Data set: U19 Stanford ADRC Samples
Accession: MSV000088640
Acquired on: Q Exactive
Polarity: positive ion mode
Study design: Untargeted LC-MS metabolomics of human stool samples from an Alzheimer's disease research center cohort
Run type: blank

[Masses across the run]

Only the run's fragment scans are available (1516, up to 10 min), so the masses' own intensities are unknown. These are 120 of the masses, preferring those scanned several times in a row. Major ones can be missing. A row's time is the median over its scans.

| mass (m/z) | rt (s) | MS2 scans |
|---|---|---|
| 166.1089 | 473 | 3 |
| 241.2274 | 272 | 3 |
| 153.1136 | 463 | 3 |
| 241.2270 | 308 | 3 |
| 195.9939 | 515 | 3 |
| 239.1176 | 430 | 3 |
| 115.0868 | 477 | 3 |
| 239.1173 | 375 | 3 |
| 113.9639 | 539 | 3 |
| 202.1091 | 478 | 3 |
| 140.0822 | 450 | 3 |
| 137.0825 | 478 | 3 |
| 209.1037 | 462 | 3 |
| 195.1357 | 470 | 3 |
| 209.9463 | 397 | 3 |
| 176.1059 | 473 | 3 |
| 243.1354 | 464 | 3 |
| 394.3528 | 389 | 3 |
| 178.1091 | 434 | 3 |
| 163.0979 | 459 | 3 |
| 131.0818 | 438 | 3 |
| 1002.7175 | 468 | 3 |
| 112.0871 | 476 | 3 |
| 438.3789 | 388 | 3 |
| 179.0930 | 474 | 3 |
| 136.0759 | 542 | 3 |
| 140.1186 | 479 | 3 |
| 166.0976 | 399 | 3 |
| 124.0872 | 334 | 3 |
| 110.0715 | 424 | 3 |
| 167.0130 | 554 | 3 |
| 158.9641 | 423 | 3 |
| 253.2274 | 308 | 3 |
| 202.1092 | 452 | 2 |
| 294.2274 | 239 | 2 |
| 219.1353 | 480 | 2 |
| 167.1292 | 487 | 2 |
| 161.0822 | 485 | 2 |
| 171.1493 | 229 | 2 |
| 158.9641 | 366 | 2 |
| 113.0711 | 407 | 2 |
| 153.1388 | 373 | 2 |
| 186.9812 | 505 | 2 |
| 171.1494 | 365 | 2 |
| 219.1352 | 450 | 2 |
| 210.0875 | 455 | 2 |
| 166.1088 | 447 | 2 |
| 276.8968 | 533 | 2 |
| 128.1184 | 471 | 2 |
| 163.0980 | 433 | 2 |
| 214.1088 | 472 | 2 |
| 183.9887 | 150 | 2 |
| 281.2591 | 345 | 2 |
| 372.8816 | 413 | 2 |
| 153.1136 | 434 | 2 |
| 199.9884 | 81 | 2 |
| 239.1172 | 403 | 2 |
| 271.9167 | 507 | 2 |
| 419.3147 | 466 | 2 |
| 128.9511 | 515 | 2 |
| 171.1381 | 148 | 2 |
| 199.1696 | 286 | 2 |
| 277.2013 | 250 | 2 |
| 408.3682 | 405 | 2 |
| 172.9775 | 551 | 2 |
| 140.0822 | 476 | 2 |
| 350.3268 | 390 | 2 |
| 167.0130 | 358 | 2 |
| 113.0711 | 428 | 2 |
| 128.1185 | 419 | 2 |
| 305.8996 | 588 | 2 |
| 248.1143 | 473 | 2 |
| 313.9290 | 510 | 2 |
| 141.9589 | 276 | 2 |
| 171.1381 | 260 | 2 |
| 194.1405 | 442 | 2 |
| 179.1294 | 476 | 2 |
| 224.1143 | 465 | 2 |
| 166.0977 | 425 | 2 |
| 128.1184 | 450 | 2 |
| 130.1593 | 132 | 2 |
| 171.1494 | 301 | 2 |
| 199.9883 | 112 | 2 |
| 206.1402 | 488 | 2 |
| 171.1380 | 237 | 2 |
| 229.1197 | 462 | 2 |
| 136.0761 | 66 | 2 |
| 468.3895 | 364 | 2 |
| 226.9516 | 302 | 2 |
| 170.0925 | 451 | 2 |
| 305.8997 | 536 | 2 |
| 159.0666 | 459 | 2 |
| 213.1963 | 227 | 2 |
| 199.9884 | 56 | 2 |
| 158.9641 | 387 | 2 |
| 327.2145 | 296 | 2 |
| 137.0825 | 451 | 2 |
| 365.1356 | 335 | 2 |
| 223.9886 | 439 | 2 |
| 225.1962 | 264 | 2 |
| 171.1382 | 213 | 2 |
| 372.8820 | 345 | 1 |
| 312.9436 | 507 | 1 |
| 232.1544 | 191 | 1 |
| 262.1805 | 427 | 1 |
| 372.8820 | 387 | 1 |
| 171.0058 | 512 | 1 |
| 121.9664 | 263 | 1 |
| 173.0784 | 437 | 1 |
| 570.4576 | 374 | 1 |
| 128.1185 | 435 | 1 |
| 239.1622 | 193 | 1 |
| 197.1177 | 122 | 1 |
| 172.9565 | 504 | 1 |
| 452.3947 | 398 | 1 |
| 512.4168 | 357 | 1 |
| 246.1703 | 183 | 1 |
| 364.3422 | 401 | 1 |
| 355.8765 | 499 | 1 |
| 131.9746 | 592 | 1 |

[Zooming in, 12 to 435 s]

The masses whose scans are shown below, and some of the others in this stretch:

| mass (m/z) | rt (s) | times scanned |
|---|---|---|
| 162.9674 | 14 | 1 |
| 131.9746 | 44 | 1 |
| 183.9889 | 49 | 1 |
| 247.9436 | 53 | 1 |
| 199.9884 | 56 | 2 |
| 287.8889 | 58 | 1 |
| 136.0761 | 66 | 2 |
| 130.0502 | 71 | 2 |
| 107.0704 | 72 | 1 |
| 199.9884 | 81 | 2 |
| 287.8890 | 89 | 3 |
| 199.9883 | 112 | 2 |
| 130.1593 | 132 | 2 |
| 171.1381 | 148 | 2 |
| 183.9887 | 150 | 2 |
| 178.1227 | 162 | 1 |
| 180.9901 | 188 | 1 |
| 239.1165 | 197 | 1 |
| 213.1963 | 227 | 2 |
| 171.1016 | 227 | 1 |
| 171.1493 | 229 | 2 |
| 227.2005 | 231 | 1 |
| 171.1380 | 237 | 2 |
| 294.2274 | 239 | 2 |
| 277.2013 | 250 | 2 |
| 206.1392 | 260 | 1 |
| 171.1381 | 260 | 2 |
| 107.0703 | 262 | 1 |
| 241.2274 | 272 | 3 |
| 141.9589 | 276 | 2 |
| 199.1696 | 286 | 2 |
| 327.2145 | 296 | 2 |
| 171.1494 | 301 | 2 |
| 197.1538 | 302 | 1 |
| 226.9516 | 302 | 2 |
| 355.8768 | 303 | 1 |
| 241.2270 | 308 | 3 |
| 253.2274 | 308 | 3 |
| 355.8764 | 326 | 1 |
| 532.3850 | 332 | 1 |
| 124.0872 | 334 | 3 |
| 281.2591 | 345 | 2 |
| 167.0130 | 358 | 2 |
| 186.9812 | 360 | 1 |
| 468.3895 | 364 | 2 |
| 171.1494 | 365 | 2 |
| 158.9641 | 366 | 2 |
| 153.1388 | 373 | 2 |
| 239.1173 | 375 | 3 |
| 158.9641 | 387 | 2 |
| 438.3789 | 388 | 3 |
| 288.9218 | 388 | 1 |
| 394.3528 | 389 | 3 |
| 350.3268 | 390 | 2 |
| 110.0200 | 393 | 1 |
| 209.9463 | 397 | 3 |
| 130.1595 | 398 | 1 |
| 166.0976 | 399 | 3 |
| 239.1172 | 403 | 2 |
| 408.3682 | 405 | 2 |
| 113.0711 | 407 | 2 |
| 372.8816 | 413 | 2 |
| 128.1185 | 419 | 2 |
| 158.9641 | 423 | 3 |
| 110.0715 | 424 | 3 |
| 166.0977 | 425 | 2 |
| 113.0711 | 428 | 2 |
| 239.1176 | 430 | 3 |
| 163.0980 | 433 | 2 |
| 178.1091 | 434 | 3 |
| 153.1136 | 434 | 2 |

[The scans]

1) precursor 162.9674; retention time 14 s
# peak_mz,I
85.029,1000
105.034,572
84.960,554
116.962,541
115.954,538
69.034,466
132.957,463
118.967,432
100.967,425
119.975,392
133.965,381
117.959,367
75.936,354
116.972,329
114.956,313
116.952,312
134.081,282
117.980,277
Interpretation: Neutral losses: CH2O to 132.957, CH2O2 to 116.962. No formula scored well. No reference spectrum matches.

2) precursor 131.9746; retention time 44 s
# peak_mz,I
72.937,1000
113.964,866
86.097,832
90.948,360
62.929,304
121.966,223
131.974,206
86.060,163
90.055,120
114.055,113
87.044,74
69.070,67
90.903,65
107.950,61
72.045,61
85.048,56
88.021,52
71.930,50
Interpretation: Likely iron adduct ion: FeC2H6NO2+. Confidence 0.97.

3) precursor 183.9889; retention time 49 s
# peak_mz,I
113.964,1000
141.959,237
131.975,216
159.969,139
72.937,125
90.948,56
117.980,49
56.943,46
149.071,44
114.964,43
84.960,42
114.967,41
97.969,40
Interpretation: Reads as inorganic or metal-containing ion. Confidence 0.80.

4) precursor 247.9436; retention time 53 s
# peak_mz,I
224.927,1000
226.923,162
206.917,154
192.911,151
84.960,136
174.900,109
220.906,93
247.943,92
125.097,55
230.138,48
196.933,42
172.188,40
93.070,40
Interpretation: Reads as inorganic or metal-containing ion. Confidence 0.80.

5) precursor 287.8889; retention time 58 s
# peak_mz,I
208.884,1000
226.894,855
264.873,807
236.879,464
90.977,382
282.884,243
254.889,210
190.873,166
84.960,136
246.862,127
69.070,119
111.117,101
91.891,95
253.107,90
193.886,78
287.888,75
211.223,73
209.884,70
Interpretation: Reads as inorganic or metal-containing ion. Confidence 0.80.

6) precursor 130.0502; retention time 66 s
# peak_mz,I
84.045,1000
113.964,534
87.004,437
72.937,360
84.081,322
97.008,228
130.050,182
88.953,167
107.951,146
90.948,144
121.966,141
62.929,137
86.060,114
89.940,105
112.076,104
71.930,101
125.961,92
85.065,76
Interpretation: Ion C5H8NO3+, likely [M+H]+ of C5H7NO3; structure open. Much of the strong signal is not assigned to this ion.

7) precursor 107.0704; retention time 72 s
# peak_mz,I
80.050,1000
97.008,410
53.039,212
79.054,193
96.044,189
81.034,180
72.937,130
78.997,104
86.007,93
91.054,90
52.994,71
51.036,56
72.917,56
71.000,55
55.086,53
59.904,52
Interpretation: Ion C4H11O3+, likely [M+H]+ of C4H10O3; structure open. Much of the strong signal is not assigned to this ion.

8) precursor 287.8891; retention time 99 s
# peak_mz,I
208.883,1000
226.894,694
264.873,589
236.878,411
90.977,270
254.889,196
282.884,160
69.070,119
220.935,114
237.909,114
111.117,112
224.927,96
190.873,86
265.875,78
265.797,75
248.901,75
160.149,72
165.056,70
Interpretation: Reads as inorganic or metal-containing ion. Confidence 0.80.

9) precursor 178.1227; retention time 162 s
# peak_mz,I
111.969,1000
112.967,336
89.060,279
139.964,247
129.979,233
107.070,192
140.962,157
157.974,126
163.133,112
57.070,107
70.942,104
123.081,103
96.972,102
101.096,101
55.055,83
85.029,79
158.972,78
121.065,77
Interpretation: Tentative composition C11H16NO+. A better scan would help confirm this. Much of the strong signal is not assigned to this ion.

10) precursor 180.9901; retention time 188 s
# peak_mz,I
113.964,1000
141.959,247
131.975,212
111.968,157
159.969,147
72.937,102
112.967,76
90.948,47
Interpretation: Reads as inorganic or metal-containing ion. Confidence 0.80.

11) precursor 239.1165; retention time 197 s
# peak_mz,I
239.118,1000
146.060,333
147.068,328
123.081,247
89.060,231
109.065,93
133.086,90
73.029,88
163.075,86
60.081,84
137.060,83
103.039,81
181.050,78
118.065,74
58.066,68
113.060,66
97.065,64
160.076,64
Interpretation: Small ions: 133.086 C6H13O3+, 123.081 C8H11O+, 118.065 C8H8N+, 109.065 C7H9O+, 103.039 C4H7O3+, 97.065 C6H9O+, 89.060 C4H9O2+, 73.029 C3H5O2+, 60.081 C3H10N+, 58.066 C3H8N+. Possible markers: 133.086 (polyethylene glycol unit), 89.060 (polyethylene glycol unit). No formula scored well. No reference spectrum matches.

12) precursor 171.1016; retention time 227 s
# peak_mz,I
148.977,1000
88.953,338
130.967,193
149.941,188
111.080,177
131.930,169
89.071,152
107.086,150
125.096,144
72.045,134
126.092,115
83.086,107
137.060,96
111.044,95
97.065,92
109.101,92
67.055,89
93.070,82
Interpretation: Ion C9H15O3+, likely [M+H]+ of C9H14O3; structure open. Much of the strong signal is not assigned to this ion.

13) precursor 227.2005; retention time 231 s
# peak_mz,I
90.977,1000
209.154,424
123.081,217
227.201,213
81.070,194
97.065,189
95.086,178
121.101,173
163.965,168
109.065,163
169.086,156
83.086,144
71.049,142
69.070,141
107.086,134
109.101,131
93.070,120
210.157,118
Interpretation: Ion C14H27O2+, likely [M+H]+ of C14H26O2; structure open. Confidence 0.77.
Peak formulas, by exact mass:
  69.070 C5H9+
  71.049 C4H7O+
  81.070 C6H9+
  83.086 C6H11+
  93.070 C7H9+
  95.086 C7H11+
  97.065 C6H9O+
  107.086 C8H11+
  109.065 C7H9O+
  109.101 C8H13+
  121.101 C9H13+
  123.081 C8H11O+
  227.201 precursor

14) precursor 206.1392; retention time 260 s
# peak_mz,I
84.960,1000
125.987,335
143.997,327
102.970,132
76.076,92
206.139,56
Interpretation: The ion is C9H20NO4+. Much of the strong signal is not assigned to this ion.

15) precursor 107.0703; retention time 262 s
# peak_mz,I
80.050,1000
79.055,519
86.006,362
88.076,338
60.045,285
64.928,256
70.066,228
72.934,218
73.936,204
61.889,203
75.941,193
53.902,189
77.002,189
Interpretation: Small ions: 70.066 C4H8N+, 60.045 C2H6NO+. Possible markers: 70.066 (proline immonium). No formula scored well. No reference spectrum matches.

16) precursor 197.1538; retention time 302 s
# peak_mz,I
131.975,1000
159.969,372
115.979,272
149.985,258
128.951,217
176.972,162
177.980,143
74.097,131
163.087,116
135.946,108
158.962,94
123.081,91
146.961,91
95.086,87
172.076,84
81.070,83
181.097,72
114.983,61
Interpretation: Tentative composition C12H21O2+. Much of the strong signal is not assigned to this ion.

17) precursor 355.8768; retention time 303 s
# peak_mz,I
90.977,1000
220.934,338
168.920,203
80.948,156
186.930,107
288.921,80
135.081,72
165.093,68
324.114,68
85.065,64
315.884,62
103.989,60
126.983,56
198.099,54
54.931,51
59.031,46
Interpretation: Reads as inorganic or metal-containing ion. Confidence 0.80.

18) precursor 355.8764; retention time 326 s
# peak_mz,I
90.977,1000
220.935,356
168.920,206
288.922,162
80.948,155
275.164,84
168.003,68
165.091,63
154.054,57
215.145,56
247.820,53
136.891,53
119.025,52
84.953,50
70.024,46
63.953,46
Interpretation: Reads as inorganic or metal-containing ion. Confidence 0.80.

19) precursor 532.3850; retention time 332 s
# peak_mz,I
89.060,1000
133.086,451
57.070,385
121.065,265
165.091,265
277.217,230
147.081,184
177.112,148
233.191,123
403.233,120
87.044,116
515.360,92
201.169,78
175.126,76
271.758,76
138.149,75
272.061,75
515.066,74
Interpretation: Likely CC(C)(C)CC(C)(C)c1ccc(OCCOCCOCCOCCOCCOCCOCCO)cc1 (C28H50O8, [M+NH4]+). Confidence 0.76.
Peak formulas, by exact mass:
  57.070 C4H9+ (*C(C)(C)C)
  87.044 C4H7O2+
  121.065 C8H9O+
  147.081 C10H11O+
  165.091 C10H13O2+
  233.191 C16H25O+ (*CCOc1ccc(C(C)(C)CC(C)(C)C)cc1)
  277.217 C18H29O2+ (*CCOCCOc1ccc(C(C)(C)CC(C)(C)C)cc1)
  403.233 C20H35O8+ (*c1ccc(OCCOCCOCCOCCOCCOCCOCCO)cc1)
  515.360 C28H51O8+ (NH3 lost)
Ranked candidates for C28H50O8 [M+NH4]+:
  76% CC(C)(C)CC(C)(C)c1ccc(OCCOCCOCCOCCOCCOCCOCCO)cc1
  24% something else

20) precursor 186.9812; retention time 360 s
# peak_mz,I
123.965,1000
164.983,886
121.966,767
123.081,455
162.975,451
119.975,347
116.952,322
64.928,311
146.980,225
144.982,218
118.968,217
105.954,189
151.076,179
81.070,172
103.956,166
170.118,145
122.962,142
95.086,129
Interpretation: Reads as inorganic or metal-containing ion. Confidence 0.65.

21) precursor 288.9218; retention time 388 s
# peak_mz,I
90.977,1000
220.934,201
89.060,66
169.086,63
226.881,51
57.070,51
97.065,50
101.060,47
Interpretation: Small ions: 57.070 C4H9+. No formula scored well. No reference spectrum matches.

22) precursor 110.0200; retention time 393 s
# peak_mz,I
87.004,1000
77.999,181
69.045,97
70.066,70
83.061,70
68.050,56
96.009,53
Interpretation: No formula scored well. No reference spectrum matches.

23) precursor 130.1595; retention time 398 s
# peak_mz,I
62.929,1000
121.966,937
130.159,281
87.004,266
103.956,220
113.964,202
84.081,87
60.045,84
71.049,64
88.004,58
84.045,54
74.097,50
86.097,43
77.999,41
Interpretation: Tentative composition C8H20N+. Much of the strong signal is not assigned to this ion.

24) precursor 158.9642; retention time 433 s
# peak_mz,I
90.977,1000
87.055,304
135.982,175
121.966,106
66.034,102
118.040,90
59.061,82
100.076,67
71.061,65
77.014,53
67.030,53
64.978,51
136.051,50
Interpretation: Reads as salt cluster ion. A better scan would help confirm this. Confidence 0.78.

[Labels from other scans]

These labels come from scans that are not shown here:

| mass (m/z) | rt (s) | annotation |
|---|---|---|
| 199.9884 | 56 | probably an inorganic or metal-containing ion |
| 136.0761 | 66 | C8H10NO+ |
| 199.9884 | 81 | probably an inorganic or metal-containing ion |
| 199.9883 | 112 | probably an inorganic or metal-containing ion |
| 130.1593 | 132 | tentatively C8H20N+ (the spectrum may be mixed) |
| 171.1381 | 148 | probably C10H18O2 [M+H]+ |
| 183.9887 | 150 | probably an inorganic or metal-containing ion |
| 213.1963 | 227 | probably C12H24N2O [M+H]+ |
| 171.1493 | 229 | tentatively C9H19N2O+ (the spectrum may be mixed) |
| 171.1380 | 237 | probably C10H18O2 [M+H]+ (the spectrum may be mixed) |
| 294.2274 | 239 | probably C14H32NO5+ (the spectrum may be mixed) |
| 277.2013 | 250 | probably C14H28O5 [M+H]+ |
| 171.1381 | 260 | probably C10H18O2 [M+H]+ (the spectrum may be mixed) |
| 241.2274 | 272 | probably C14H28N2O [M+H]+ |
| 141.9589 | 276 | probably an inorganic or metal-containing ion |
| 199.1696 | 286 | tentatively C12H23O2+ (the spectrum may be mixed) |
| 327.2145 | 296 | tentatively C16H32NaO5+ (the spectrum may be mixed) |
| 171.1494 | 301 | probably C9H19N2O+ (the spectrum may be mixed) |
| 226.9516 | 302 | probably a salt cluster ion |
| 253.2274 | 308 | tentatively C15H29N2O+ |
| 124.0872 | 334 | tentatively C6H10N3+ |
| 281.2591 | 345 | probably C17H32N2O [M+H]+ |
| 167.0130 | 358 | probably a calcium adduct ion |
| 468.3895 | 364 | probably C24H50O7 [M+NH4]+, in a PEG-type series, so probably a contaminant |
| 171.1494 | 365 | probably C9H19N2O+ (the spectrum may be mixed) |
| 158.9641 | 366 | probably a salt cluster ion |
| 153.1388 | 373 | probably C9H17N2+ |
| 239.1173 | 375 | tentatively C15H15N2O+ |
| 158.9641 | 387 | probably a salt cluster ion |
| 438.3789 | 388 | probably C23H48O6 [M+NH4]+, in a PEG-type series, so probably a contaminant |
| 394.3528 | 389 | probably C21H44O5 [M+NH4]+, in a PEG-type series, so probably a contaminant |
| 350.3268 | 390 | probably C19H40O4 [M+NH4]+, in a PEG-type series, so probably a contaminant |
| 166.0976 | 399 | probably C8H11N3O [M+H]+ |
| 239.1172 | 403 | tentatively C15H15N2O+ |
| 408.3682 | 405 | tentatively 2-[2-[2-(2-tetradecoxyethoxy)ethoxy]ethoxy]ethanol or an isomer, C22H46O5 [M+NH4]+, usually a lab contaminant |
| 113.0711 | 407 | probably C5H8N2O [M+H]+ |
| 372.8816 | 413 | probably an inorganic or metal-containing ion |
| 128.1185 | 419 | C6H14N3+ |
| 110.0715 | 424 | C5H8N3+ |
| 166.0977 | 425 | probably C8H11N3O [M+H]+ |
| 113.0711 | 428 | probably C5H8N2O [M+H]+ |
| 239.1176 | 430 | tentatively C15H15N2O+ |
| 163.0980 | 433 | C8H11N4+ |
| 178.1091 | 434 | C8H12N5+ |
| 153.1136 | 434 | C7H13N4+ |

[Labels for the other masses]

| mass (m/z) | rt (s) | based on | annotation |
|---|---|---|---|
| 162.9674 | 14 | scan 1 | unknown |
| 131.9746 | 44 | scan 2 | probably an iron adduct ion |
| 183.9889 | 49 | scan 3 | probably an inorganic or metal-containing ion |
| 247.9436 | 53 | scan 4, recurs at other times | probably an inorganic or metal-containing ion (perhaps background, or a peak's tail) |
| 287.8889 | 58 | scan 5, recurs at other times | probably an inorganic or metal-containing ion (perhaps background, or a peak's tail) |
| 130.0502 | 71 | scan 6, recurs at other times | probably C5H7NO3 [M+H]+ (the spectrum may be mixed) (perhaps background, or a peak's tail) |
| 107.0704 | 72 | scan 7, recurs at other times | probably C4H10O3 [M+H]+ (the spectrum may be mixed) (perhaps background, or a peak's tail) |
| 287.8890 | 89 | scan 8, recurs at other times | probably an inorganic or metal-containing ion (perhaps background, or a peak's tail) |
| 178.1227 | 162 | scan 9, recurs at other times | tentatively C11H16NO+ (the spectrum may be mixed) (perhaps background, or a peak's tail) |
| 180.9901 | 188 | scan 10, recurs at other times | probably an inorganic or metal-containing ion (perhaps background, or a peak's tail) |
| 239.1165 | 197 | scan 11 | unknown |
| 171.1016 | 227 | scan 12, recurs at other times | probably C9H14O3 [M+H]+ (the spectrum may be mixed) (perhaps background, or a peak's tail) |
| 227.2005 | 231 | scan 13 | probably C14H26O2 [M+H]+ |
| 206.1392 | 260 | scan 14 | probably C9H20NO4+ (the spectrum may be mixed) |
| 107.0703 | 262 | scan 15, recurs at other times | unknown (perhaps background, or a peak's tail) |
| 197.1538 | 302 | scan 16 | tentatively C12H21O2+ (the spectrum may be mixed) |
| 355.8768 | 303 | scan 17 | probably an inorganic or metal-containing ion |
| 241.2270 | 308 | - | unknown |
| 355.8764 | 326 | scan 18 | probably an inorganic or metal-containing ion |
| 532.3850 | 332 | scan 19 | likely CC(C)(C)CC(C)(C)c1ccc(OCCOCCOCCOCCOCCOCCOCCO)cc1, C28H50O8 [M+NH4]+, usually a lab contaminant |
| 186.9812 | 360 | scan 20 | probably an inorganic or metal-containing ion |
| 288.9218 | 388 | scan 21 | unknown |
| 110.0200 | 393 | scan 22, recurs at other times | unknown (perhaps background, or a peak's tail) |
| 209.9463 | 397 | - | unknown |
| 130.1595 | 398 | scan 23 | tentatively C8H20N+ (the spectrum may be mixed) |
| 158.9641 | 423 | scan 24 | probably a salt cluster ion |